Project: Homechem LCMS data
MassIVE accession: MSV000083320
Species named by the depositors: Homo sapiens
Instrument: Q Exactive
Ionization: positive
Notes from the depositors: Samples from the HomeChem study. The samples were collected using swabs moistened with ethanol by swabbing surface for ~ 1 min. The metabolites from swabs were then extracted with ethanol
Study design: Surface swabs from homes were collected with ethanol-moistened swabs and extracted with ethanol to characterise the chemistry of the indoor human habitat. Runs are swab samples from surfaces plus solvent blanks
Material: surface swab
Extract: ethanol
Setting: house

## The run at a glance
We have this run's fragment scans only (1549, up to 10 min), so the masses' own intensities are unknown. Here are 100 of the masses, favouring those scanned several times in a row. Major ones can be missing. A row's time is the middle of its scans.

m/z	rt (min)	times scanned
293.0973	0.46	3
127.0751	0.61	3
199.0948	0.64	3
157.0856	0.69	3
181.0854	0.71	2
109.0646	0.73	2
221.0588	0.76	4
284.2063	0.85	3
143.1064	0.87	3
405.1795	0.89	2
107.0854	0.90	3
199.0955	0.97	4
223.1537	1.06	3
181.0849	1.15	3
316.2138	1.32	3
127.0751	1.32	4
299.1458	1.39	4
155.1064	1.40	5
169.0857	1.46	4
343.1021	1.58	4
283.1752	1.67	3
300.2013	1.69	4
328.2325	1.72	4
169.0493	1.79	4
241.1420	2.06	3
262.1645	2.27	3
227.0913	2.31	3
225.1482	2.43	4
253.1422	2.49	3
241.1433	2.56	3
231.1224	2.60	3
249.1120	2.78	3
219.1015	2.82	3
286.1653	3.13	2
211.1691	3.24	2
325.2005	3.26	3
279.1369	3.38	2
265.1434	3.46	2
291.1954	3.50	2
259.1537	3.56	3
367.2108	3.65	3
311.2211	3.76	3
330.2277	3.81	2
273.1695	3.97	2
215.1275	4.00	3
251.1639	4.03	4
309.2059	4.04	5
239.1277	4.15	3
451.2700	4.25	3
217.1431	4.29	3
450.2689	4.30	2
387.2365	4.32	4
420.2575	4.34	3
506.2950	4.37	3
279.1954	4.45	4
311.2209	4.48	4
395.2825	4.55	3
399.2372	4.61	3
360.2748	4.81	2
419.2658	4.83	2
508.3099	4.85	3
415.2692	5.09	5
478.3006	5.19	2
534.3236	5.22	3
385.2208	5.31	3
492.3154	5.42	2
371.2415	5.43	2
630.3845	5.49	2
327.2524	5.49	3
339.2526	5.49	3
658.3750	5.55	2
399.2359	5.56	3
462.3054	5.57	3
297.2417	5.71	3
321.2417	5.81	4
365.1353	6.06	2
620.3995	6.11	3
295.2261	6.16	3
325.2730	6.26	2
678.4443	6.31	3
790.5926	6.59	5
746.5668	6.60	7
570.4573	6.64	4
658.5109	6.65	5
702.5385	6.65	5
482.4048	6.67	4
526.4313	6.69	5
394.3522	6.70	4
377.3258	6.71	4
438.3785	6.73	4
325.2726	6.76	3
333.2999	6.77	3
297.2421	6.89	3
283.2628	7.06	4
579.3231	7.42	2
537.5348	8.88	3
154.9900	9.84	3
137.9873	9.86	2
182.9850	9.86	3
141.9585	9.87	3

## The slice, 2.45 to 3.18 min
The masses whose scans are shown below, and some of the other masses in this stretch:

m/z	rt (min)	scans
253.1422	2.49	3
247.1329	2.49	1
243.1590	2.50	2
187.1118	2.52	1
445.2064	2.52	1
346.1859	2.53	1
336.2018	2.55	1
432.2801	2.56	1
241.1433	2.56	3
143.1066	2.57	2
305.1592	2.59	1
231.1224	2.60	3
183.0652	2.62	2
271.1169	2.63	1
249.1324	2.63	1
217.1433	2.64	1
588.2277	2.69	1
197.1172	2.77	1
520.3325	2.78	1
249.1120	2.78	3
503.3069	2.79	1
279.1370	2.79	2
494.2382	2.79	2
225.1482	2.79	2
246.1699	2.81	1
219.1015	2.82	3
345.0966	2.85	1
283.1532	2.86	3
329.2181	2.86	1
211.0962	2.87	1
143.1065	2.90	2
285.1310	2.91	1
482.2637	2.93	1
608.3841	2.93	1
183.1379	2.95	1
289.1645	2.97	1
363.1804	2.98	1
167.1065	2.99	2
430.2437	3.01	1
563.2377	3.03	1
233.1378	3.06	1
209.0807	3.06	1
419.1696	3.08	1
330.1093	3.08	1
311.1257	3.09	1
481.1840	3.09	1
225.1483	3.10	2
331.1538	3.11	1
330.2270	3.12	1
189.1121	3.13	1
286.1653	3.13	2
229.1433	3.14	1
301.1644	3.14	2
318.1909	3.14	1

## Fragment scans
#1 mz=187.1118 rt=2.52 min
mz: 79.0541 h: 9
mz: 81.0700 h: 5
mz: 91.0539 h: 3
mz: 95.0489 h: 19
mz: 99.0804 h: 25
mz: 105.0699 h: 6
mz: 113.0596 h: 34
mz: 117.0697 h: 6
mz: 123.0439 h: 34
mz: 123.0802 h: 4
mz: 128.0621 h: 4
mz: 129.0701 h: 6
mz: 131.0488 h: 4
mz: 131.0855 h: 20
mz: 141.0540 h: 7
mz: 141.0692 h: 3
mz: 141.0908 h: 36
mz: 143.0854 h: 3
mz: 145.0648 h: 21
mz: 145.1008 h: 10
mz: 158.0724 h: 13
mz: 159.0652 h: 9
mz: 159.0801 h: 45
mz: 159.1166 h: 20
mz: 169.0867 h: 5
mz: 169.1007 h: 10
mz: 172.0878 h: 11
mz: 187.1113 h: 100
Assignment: The ion is C13H15O+.
Fragment ions:
  187.1113 = C13H15O+ (precursor)
  172.0878 = C12H12O+•
  169.1007 = C13H13+ (H2O lost)
  159.1166 = C12H15+ (CO lost)
  159.0801 = C11H11O+ (C2H4 lost)
  158.0724 = C11H10O+•
  145.1008 = C11H13+ (C2H2O lost)
  145.0648 = C10H9O+ (C3H6 lost)
  143.0854 = C11H11+ (C2H4O lost)
  141.0692 = C11H9+ (C2H6O lost)
  131.0855 = C10H11+ (C3H4O lost)
  131.0488 = C9H7O+ (C4H8 lost)
  129.0701 = C10H9+ (C3H6O lost)
  117.0697 = C9H9+ (C4H6O lost)
  105.0699 = C8H9+ (C5H6O lost)
  99.0804 = C6H11O+ (C7H4 lost)
  95.0489 = C6H7O+ (C7H8 lost)
  91.0539 = C7H7+ (C6H8O lost)
  81.0700 = C6H9+
  79.0541 = C6H7+

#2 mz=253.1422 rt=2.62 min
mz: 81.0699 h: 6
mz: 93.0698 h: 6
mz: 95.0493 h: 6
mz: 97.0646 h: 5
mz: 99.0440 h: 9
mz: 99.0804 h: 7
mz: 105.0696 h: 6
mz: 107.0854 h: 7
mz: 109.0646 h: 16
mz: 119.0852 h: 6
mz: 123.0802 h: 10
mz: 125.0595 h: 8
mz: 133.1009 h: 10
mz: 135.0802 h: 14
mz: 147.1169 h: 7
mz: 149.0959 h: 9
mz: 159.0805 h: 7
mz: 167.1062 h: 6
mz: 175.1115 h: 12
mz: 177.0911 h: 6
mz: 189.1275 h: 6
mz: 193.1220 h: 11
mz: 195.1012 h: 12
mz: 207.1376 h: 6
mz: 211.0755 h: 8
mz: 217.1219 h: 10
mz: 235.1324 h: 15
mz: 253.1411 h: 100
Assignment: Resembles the [M+H-H2O]+ spectrum of artemisinin (CC1CCC2C(C)C(=O)OC3OC4(C)CCC1C32OO4, m/z 265.1434); the precursor differs by -C. Ion formula C14H21O4+. The link is tentative.
Fragment ions:
  253.1411 = C14H21O4+ (precursor)
  235.1324 = C14H19O3+ (H2O lost)
  217.1219 = C14H17O2+ (2 H2O lost)
  207.1376 = C13H19O2+ (CH2O2 lost)
  195.1012 = C11H15O3+ (C3H6O lost)
  193.1220 = C12H17O2+ (C2H4O2 lost)
  189.1275 = C13H17O+ (CH2O2 + H2O lost)
  177.0911 = C11H13O2+ (C3H8O2 lost)
  175.1115 = C12H15O+ (C2H6O3 lost)
  167.1062 = C10H15O2+ (C4H6O2 lost)
  159.0805 = C11H11O+
  149.0959 = C10H13O+
  147.1169 = C11H15+
  133.1009 = C10H13+
  125.0595 = C7H9O2+
  119.0852 = C9H11+
  109.0646 = C7H9O+
  107.0854 = C8H11+
  105.0696 = C8H9+
  99.0440 = C5H7O2+
  97.0646 = C6H9O+
  95.0493 = C6H7O+
  93.0698 = C7H9+
  81.0699 = C6H9+

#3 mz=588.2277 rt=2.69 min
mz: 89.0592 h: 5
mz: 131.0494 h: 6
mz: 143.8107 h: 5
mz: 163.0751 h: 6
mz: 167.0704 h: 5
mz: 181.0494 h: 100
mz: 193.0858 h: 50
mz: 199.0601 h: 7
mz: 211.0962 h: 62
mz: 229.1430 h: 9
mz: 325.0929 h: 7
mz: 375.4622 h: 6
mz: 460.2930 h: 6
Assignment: Ion C26H38NO14+, likely [M+NH4]+ of C26H34O14; structure open.
Fragment ions:
  325.0929 = C15H17O8+
  229.1430 = C12H21O4+
  211.0962 = C11H15O4+
  199.0601 = C9H11O5+
  193.0858 = C11H13O3+
  181.0494 = C9H9O4+
  167.0704 = C9H11O3+
  163.0751 = C10H11O2+
  131.0494 = C9H7O+
  89.0592 = C4H9O2+

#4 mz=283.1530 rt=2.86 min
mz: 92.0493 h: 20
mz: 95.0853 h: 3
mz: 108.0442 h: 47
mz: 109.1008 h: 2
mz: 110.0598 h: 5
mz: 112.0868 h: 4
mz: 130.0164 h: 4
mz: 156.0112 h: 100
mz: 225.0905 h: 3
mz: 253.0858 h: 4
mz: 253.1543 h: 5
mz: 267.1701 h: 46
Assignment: Best ion formula, uncertain: C15H23O5+. A better scan would help confirm this. Much of the strong signal is not assigned to this ion.

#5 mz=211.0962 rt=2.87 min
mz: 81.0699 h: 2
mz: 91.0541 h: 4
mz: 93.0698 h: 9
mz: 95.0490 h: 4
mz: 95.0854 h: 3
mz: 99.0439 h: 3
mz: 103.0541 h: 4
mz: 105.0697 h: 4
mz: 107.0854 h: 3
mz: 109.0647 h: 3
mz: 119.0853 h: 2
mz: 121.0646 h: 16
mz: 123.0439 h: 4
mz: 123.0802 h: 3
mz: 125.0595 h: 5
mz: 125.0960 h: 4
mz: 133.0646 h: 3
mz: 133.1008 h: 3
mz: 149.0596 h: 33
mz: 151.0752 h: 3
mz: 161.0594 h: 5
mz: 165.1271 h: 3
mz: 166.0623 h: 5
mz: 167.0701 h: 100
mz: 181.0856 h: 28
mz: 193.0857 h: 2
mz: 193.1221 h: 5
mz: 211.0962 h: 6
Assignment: The ion is C11H15O4+. A better scan would help confirm this.
Fragment ions:
  211.0962 = C11H15O4+ (precursor)
  181.0856 = C10H13O3+ (CH2O lost)
  167.0701 = C9H11O3+ (C2H4O lost)
  161.0594 = C10H9O2+
  149.0596 = C9H9O2+ (C2H6O2 lost)
  125.0595 = C7H9O2+ (C4H6O2 lost)
  121.0646 = C8H9O+ (C3H6O3 lost)
  93.0698 = C7H9+
  91.0541 = C7H7+

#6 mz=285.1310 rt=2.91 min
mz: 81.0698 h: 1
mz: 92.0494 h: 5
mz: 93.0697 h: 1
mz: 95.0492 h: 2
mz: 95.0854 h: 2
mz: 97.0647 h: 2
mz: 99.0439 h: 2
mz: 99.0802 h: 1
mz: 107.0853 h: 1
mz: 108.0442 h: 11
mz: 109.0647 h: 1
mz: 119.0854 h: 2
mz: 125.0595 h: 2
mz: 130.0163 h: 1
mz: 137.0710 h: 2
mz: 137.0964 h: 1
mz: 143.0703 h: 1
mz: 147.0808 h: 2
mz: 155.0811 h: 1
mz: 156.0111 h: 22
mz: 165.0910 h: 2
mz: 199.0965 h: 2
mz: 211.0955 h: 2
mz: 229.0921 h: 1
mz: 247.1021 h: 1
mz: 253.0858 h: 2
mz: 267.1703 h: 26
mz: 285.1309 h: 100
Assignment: Fragments with one fitting formula: 137.0710 C7H9N2O+, 119.0854 C9H11+, 108.0442 C6H6NO+, 107.0853 C8H11+, 99.0439 C5H7O2+, 97.0647 C6H9O+, 95.0854 C7H11+, 95.0492 C6H7O+, 92.0494 C6H6N+, 81.0698 C6H9+.

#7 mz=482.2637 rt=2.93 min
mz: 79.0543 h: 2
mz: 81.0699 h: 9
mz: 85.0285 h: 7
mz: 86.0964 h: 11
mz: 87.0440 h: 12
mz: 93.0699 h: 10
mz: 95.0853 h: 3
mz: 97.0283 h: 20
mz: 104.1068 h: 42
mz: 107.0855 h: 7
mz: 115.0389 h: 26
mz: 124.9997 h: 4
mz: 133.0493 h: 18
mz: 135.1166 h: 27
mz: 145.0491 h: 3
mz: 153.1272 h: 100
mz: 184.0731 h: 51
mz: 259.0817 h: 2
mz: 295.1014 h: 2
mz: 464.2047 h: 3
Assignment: Fragments with one fitting formula: 153.1272 C10H17O+, 135.1166 C10H15+, 115.0389 C5H7O3+, 107.0855 C8H11+, 104.1068 C5H14NO+, 97.0283 C5H5O2+, 93.0699 C7H9+, 87.0440 C4H7O2+, 86.0964 C5H12N+, 85.0285 C4H5O2+, 81.0699 C6H9+. Tentative formulas, best first: C27H36N3O5+, score 0.19.

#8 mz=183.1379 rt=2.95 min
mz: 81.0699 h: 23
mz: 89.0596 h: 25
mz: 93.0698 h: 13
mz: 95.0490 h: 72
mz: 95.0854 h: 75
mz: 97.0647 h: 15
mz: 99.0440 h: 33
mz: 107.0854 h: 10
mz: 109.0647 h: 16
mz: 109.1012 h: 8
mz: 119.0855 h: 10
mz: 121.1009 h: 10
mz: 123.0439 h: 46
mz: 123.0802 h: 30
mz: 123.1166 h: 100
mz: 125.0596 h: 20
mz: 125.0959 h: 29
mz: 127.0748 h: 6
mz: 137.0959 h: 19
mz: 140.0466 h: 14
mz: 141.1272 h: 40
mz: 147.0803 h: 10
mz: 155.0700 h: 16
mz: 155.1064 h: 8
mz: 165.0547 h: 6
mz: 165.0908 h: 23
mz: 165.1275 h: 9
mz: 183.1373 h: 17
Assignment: Ion C11H19O2+, likely [M+H]+ of C11H18O2; structure open.
Fragment ions:
  183.1373 = C11H19O2+ (precursor)
  165.1275 = C11H17O+ (H2O lost)
  155.1064 = C9H15O2+ (C2H4 lost)
  141.1272 = C9H17O+ (C2H2O lost)
  137.0959 = C9H13O+ (C2H6O lost)
  127.0748 = C7H11O2+ (C4H8 lost)
  125.0596 = C7H9O2+ (C4H10 lost)
  123.1166 = C9H15+ (C2H4O2 lost)
  119.0855 = C9H11+
  109.1012 = C8H13+ (C3H6O2 lost)
  109.0647 = C7H9O+ (C4H10O lost)
  107.0854 = C8H11+ (C3H8O2 lost)
  99.0440 = C5H7O2+ (C6H12 lost)
  97.0647 = C6H9O+ (C5H10O lost)
  95.0854 = C7H11+ (C4H8O2 lost)
  95.0490 = C6H7O+ (C5H12O lost)
  93.0698 = C7H9+ (C4H10O2 lost)
  81.0699 = C6H9+
Possible structures for C11H18O2 [M+H]+ (probability):
  6-(3-hexenyl)tetrahydro-2H-pyran-2-one, CCC=CCCC1CCCC(=O)O1 (0.11)
  none of these (0.89)

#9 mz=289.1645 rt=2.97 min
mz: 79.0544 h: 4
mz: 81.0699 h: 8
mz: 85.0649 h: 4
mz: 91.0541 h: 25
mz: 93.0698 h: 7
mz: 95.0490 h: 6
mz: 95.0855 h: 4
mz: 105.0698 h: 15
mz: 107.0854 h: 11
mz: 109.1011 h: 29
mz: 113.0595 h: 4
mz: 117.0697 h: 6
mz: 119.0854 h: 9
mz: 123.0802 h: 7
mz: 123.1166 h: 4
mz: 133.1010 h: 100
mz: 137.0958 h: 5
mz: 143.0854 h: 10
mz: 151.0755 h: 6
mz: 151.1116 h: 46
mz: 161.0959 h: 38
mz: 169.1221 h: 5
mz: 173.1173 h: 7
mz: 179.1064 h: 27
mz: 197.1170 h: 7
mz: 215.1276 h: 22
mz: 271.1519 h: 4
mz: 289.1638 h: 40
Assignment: A weak lead: MG 11:2;O2, C14H24O6, [M+H]+.
Fragment ions:
  289.1638 = C14H25O6+ (precursor)
  215.1276 = C11H19O4+ (C3H6O2 lost)
  197.1170 = C11H17O3+ (C3H8O3 lost)
  179.1064 = C11H15O2+
  173.1173 = C9H17O3+
  169.1221 = C10H17O2+
  161.0959 = C11H13O+
  151.1116 = C10H15O+
  151.0755 = C9H11O2+
  143.0854 = C11H11+
  137.0958 = C9H13O+
  133.1010 = C10H13+
  123.1166 = C9H15+
  119.0854 = C9H11+
  117.0697 = C9H9+
  109.1011 = C8H13+
  107.0854 = C8H11+
  105.0698 = C8H9+
  95.0490 = C6H7O+
  93.0698 = C7H9+
  91.0541 = C7H7+
  81.0699 = C6H9+

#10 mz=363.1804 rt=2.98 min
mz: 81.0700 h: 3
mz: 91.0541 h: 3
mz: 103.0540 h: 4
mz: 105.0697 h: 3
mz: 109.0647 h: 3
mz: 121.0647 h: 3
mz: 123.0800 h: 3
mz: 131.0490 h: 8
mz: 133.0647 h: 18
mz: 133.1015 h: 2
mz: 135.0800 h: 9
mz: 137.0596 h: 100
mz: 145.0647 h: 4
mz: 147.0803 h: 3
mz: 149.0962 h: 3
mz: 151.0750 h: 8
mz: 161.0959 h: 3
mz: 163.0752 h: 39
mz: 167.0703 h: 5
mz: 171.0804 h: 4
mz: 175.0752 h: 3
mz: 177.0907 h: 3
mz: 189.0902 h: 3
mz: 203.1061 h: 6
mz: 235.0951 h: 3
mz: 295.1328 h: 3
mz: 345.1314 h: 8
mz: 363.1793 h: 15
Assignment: The ion is C20H27O6+.
Fragment ions:
  363.1793 = C20H27O6+ (precursor)
  203.1061 = C13H15O2+
  167.0703 = C9H11O3+
  163.0752 = C10H11O2+
  151.0750 = C9H11O2+
  145.0647 = C10H9O+
  137.0596 = C8H9O2+
  133.0647 = C9H9O+
  131.0490 = C9H7O+

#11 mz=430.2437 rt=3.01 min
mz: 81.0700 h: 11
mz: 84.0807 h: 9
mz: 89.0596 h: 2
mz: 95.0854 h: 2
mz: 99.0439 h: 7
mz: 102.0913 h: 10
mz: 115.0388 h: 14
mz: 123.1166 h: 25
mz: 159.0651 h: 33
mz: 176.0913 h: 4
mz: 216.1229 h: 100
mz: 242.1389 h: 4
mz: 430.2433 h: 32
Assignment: [M+H]+ of C21H35NO8, probably COC(=O)CCC(=O)OCCN1C(C)(C)CC(OC(=O)CCC(=O)OC)CC1(C)C. Class: Carboxylic acids and derivatives.
Fragment ions:
  430.2433 = C21H36NO8+ (precursor)
  216.1229 = C10H18NO4+
  159.0651 = C7H11O4+ (*CCOC(=O)CCC(=O)OC)
  123.1166 = C9H15+
  115.0388 = C5H7O3+ (*C(=O)CCC(=O)OC)
  102.0913 = C5H12NO+
  99.0439 = C5H7O2+
  84.0807 = C5H10N+ tetrahydropyridinium (piperidine type)
  81.0700 = C6H9+
Possible structures for C21H35NO8 [M+H]+ (probability):
  COC(=O)CCC(=O)OCCN1C(C)(C)CC(OC(=O)CCC(=O)OC)CC1(C)C (0.78)
  none of these (0.22)

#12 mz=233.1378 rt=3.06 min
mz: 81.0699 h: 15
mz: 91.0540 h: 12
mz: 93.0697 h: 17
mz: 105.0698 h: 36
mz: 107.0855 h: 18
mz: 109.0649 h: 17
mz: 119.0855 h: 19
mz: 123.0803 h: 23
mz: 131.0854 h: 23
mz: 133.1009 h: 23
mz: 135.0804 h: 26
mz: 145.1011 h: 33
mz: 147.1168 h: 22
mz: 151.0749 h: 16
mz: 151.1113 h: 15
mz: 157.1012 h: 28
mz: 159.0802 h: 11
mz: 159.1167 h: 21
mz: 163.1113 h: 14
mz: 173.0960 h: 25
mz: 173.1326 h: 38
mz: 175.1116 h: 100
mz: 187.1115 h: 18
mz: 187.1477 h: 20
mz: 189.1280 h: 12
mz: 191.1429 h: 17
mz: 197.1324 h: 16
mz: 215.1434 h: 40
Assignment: The ion is C11H21O5+. Another ion of the same compound would help confirm this.

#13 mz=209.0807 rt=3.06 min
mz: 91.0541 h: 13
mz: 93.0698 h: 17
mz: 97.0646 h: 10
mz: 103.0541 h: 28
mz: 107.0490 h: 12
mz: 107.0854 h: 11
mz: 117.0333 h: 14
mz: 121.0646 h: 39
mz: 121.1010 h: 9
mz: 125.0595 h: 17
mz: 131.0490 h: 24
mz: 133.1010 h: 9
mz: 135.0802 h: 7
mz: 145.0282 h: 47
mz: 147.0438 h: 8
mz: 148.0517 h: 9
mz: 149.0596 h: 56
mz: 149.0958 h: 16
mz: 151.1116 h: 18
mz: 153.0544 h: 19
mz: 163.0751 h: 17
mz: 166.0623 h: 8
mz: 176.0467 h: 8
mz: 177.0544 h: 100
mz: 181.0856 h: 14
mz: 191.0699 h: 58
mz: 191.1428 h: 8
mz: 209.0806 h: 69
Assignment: Tentatively Sinapaldehyde, COc1cc(C=CC=O)cc(OC)c1O (C11H12O4, [M+H]+).
Fragment ions:
  209.0806 = C11H13O4+ (precursor)
  191.0699 = C11H11O3+ (H2O lost)
  181.0856 = C10H13O3+ (CO lost)
  177.0544 = C10H9O3+ (CH4O lost)
  163.0751 = C10H11O2+ (CH2O2 lost)
  153.0544 = C8H9O3+ (C3H4O lost)
  149.0596 = C9H9O2+ (C2H4O2 lost)
  147.0438 = C9H7O2+ (C2H6O2 lost)
  145.0282 = C9H5O2+
  131.0490 = C9H7O+ (C2H6O3 lost)
  125.0595 = C7H9O2+ (C4H4O2 lost)
  121.0646 = C8H9O+ (C3H4O3 lost)
  117.0333 = C8H5O+ (C3H8O3 lost)
  107.0854 = C8H11+
  107.0490 = C7H7O+
  103.0541 = C8H7+
  97.0646 = C6H9O+
  93.0698 = C7H9+
  91.0541 = C7H7+
Possible structures for C11H12O4 [M+H]+ (probability):
  Sinapaldehyde, COc1cc(C=CC=O)cc(OC)c1O (0.64)
  6,8-dimethoxy-2H-chromen-7-ol, COc1cc2c(c(OC)c1O)OCC=C2 (0.05)
  C=CCC1=CC(=O)C(OC)=C(OC)C1=O (in silico) (0.03)
  none of these (0.28)

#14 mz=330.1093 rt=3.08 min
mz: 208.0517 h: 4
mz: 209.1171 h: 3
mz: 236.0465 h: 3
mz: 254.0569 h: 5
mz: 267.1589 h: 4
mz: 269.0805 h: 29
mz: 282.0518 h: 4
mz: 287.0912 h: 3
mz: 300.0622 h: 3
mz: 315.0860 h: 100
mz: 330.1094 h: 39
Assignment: Reads as metal adduct ion.

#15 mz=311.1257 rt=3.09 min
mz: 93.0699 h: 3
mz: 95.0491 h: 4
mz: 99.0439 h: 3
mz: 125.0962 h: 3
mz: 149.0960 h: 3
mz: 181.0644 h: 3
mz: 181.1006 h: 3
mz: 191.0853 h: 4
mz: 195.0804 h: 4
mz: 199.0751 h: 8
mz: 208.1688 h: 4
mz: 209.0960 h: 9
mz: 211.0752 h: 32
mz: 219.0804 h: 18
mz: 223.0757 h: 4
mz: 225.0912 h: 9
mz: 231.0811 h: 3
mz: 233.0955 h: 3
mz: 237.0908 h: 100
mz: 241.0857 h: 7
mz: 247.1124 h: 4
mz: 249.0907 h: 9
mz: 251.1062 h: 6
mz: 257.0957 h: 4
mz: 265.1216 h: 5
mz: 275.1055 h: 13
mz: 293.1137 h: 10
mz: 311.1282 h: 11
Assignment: Ion C19H19O4+, likely [M+H]+ of C19H18O4; structure open.
Fragment ions:
  311.1282 = C19H19O4+ (precursor)
  275.1055 = C19H15O2+ (2 H2O lost)
  265.1216 = C18H17O2+ (CH2O2 lost)
  251.1062 = C17H15O2+ (C2H4O2 lost)
  249.0907 = C17H13O2+ (C2H6O2 lost)
  247.1124 = C18H15O+ (CH2O2 + H2O lost)
  241.0857 = C15H13O3+ (C4H6O lost)
  237.0908 = C16H13O2+ (C3H6O2 lost)
  225.0912 = C15H13O2+ (C4H6O2 lost)
  219.0804 = C16H11O+ (C3H8O3 lost)
  211.0752 = C14H11O2+
  209.0960 = C15H13O+
  199.0751 = C13H11O2+
  191.0853 = C15H11+
  95.0491 = C6H7O+
Possible structures for C19H18O4 [M+H]+ (probability):
  O=C1CCc2ccc(O)c(c2)-c2cc(ccc2O)CCC2OC12 (0.18)
  O=C1C=CCCc2ccc(O)c(c2)-c2cc(ccc2O)CC1O (0.07)
  O=C1Cc2ccc(O)c(c2)-c2cc(ccc2O)CCCC2OC12 (0.05)
  O=C1C=CC(O)Cc2ccc(O)c(c2)-c2cc(ccc2O)CC1 (0.03)
  none of these (0.67)

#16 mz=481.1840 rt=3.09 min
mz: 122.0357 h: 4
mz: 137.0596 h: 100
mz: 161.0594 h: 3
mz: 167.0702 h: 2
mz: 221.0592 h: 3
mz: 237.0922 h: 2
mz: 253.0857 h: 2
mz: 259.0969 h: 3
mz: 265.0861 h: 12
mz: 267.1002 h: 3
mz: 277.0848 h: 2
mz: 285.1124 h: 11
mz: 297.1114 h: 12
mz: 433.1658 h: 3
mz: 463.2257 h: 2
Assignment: Best ion formula, uncertain: C27H29O8+.
Fragment ions:
  297.1114 = C18H17O4+
  285.1124 = C17H17O4+
  265.0861 = C17H13O3+
  137.0596 = C8H9O2+

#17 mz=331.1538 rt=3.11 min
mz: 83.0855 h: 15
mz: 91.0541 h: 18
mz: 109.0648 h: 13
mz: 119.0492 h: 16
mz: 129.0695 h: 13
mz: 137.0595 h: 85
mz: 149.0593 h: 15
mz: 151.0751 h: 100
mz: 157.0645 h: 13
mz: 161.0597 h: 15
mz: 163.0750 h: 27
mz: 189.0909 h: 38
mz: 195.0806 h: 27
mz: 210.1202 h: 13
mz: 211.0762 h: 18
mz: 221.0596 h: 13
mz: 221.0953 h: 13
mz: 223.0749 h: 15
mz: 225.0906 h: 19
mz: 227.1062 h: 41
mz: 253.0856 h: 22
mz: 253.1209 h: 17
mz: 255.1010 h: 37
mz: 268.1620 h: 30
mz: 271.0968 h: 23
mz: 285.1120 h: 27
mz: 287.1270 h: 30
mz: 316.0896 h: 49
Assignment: Ion C19H23O5+, likely [M+H]+ of C19H22O5; structure open.
Fragment ions:
  287.1270 = C17H19O4+ (C2H4O lost)
  285.1120 = C17H17O4+ (C2H6O lost)
  271.0968 = C16H15O4+ (C3H8O lost)
  255.1010 = C16H15O3+ (C3H8O2 lost)
  253.1209 = C17H17O2+ (C2H6O3 lost)
  253.0856 = C16H13O3+
  227.1062 = C15H15O2+
  225.0906 = C15H13O2+
  221.0953 = C16H13O+
  195.0806 = C14H11O+
  189.0909 = C12H13O2+
  163.0750 = C10H11O2+
  161.0597 = C10H9O2+
  157.0645 = C11H9O+
  151.0751 = C9H11O2+
  149.0593 = C9H9O2+
  137.0595 = C8H9O2+
  129.0695 = C10H9+
  119.0492 = C8H7O+
  109.0648 = C7H9O+
  91.0541 = C7H7+
  83.0855 = C6H11+

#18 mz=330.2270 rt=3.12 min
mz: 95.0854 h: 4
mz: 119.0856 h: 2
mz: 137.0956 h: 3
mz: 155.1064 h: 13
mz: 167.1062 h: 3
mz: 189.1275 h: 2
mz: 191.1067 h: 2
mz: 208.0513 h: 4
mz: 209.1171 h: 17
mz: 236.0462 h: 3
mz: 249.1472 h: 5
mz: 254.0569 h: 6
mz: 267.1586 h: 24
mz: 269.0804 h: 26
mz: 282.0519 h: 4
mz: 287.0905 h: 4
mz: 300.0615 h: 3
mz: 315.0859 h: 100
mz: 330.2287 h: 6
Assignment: The ion is C17H32NO5+. A better scan would help confirm this. Much of the strong signal is not assigned to this ion.

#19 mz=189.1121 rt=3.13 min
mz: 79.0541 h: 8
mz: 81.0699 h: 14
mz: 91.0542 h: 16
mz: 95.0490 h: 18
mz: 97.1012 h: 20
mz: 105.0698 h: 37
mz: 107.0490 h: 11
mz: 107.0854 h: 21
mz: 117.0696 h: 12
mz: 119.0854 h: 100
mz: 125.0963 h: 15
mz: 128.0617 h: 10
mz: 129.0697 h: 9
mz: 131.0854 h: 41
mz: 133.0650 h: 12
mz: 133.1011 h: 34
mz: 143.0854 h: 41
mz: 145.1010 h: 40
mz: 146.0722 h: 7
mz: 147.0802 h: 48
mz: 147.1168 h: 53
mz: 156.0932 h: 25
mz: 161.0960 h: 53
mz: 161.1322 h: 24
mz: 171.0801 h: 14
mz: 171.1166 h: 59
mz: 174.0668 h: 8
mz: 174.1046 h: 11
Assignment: Ion C9H17O4+, likely [M+H]+ of C9H16O4; structure open.

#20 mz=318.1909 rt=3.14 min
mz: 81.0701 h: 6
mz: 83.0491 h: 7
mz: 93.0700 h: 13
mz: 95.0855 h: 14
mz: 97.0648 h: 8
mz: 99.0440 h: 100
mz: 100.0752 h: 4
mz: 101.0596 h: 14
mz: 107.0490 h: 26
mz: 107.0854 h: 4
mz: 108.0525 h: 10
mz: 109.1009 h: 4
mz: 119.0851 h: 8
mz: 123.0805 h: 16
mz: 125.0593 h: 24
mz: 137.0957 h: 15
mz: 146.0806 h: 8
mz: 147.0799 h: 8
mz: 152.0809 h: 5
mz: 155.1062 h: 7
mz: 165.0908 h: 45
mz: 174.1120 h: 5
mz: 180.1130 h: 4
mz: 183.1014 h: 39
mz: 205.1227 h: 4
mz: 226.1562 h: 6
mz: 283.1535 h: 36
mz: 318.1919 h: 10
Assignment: Ion C15H28NO6+, likely [M+NH4]+ of C15H24O6; structure open.
Fragment ions:
  318.1919 = C15H28NO6+ (precursor)
  283.1535 = C15H23O5+ (H2O + NH3 lost)
  183.1014 = C10H15O3+
  174.1120 = C8H16NO3+
  165.0908 = C10H13O2+
  155.1062 = C9H15O2+
  147.0799 = C10H11O+
  137.0957 = C9H13O+
  125.0593 = C7H9O2+
  119.0851 = C9H11+
  107.0490 = C7H7O+
  101.0596 = C5H9O2+
  99.0440 = C5H7O2+
  97.0648 = C6H9O+
  95.0855 = C7H11+
  93.0700 = C7H9+
  83.0491 = C5H7O+
  81.0701 = C6H9+

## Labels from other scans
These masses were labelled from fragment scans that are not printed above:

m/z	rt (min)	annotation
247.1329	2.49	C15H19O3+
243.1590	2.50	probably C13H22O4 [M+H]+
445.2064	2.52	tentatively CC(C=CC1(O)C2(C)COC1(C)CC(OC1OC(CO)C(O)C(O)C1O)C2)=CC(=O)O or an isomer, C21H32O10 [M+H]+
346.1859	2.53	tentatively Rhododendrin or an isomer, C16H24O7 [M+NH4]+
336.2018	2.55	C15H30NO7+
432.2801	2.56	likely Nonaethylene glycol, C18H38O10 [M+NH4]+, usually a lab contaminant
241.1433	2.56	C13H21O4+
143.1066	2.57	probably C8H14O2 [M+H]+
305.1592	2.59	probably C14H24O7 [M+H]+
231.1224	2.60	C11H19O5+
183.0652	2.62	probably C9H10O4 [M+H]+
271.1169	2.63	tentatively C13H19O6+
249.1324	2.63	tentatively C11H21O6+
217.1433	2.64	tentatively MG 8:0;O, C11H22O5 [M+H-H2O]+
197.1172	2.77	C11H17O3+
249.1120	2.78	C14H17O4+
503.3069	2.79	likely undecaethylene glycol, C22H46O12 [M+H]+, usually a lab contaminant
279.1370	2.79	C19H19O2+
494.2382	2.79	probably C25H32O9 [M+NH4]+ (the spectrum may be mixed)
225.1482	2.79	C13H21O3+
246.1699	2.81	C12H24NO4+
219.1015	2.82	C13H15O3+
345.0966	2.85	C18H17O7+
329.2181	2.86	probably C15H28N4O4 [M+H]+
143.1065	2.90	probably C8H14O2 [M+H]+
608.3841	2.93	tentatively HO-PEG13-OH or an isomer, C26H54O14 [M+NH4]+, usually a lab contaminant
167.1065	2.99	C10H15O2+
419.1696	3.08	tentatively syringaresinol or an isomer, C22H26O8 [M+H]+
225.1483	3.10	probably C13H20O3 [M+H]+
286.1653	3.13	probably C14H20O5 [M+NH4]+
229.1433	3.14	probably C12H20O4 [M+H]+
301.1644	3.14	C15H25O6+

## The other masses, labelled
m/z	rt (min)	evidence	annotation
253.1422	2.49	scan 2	C14H21O4+
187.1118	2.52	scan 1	C13H15O+
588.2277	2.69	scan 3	probably C26H34O14 [M+NH4]+
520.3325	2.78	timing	probably [M+NH4]+ of the molecule that gives 503.3069 (likely undecaethylene glycol), usually a lab contaminant
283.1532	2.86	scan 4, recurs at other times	tentatively C15H23O5+ (the spectrum may be mixed) (perhaps background, or a peak's tail)
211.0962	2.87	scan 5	probably C11H15O4+
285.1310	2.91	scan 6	unknown
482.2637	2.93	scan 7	unknown
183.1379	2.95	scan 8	probably C11H18O2 [M+H]+
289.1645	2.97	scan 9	tentatively MG 11:2;O2, C14H24O6 [M+H]+
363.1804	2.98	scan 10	C20H27O6+
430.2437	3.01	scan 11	likely COC(=O)CCC(=O)OCCN1C(C)(C)CC(OC(=O)CCC(=O)OC)CC1(C)C, C21H35NO8 [M+H]+, usually a lab contaminant
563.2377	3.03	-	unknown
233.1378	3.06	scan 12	probably C11H21O5+
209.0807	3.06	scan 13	tentatively Sinapaldehyde, C11H12O4 [M+H]+
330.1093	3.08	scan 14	probably a metal adduct ion
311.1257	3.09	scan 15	probably C19H18O4 [M+H]+
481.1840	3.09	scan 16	tentatively C27H29O8+
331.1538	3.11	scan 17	probably C19H22O5 [M+H]+
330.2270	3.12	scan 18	probably C17H32NO5+ (the spectrum may be mixed)
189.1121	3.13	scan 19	probably C9H16O4 [M+H]+
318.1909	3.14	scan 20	probably C15H24O6 [M+NH4]+

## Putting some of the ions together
- At 2.79 min, 2 masses probably come from one molecule, likely undecaethylene glycol (C22H46O12), usually a lab contaminant: 503.3069 [M+H]+ and 520.3325 [M+NH4]+.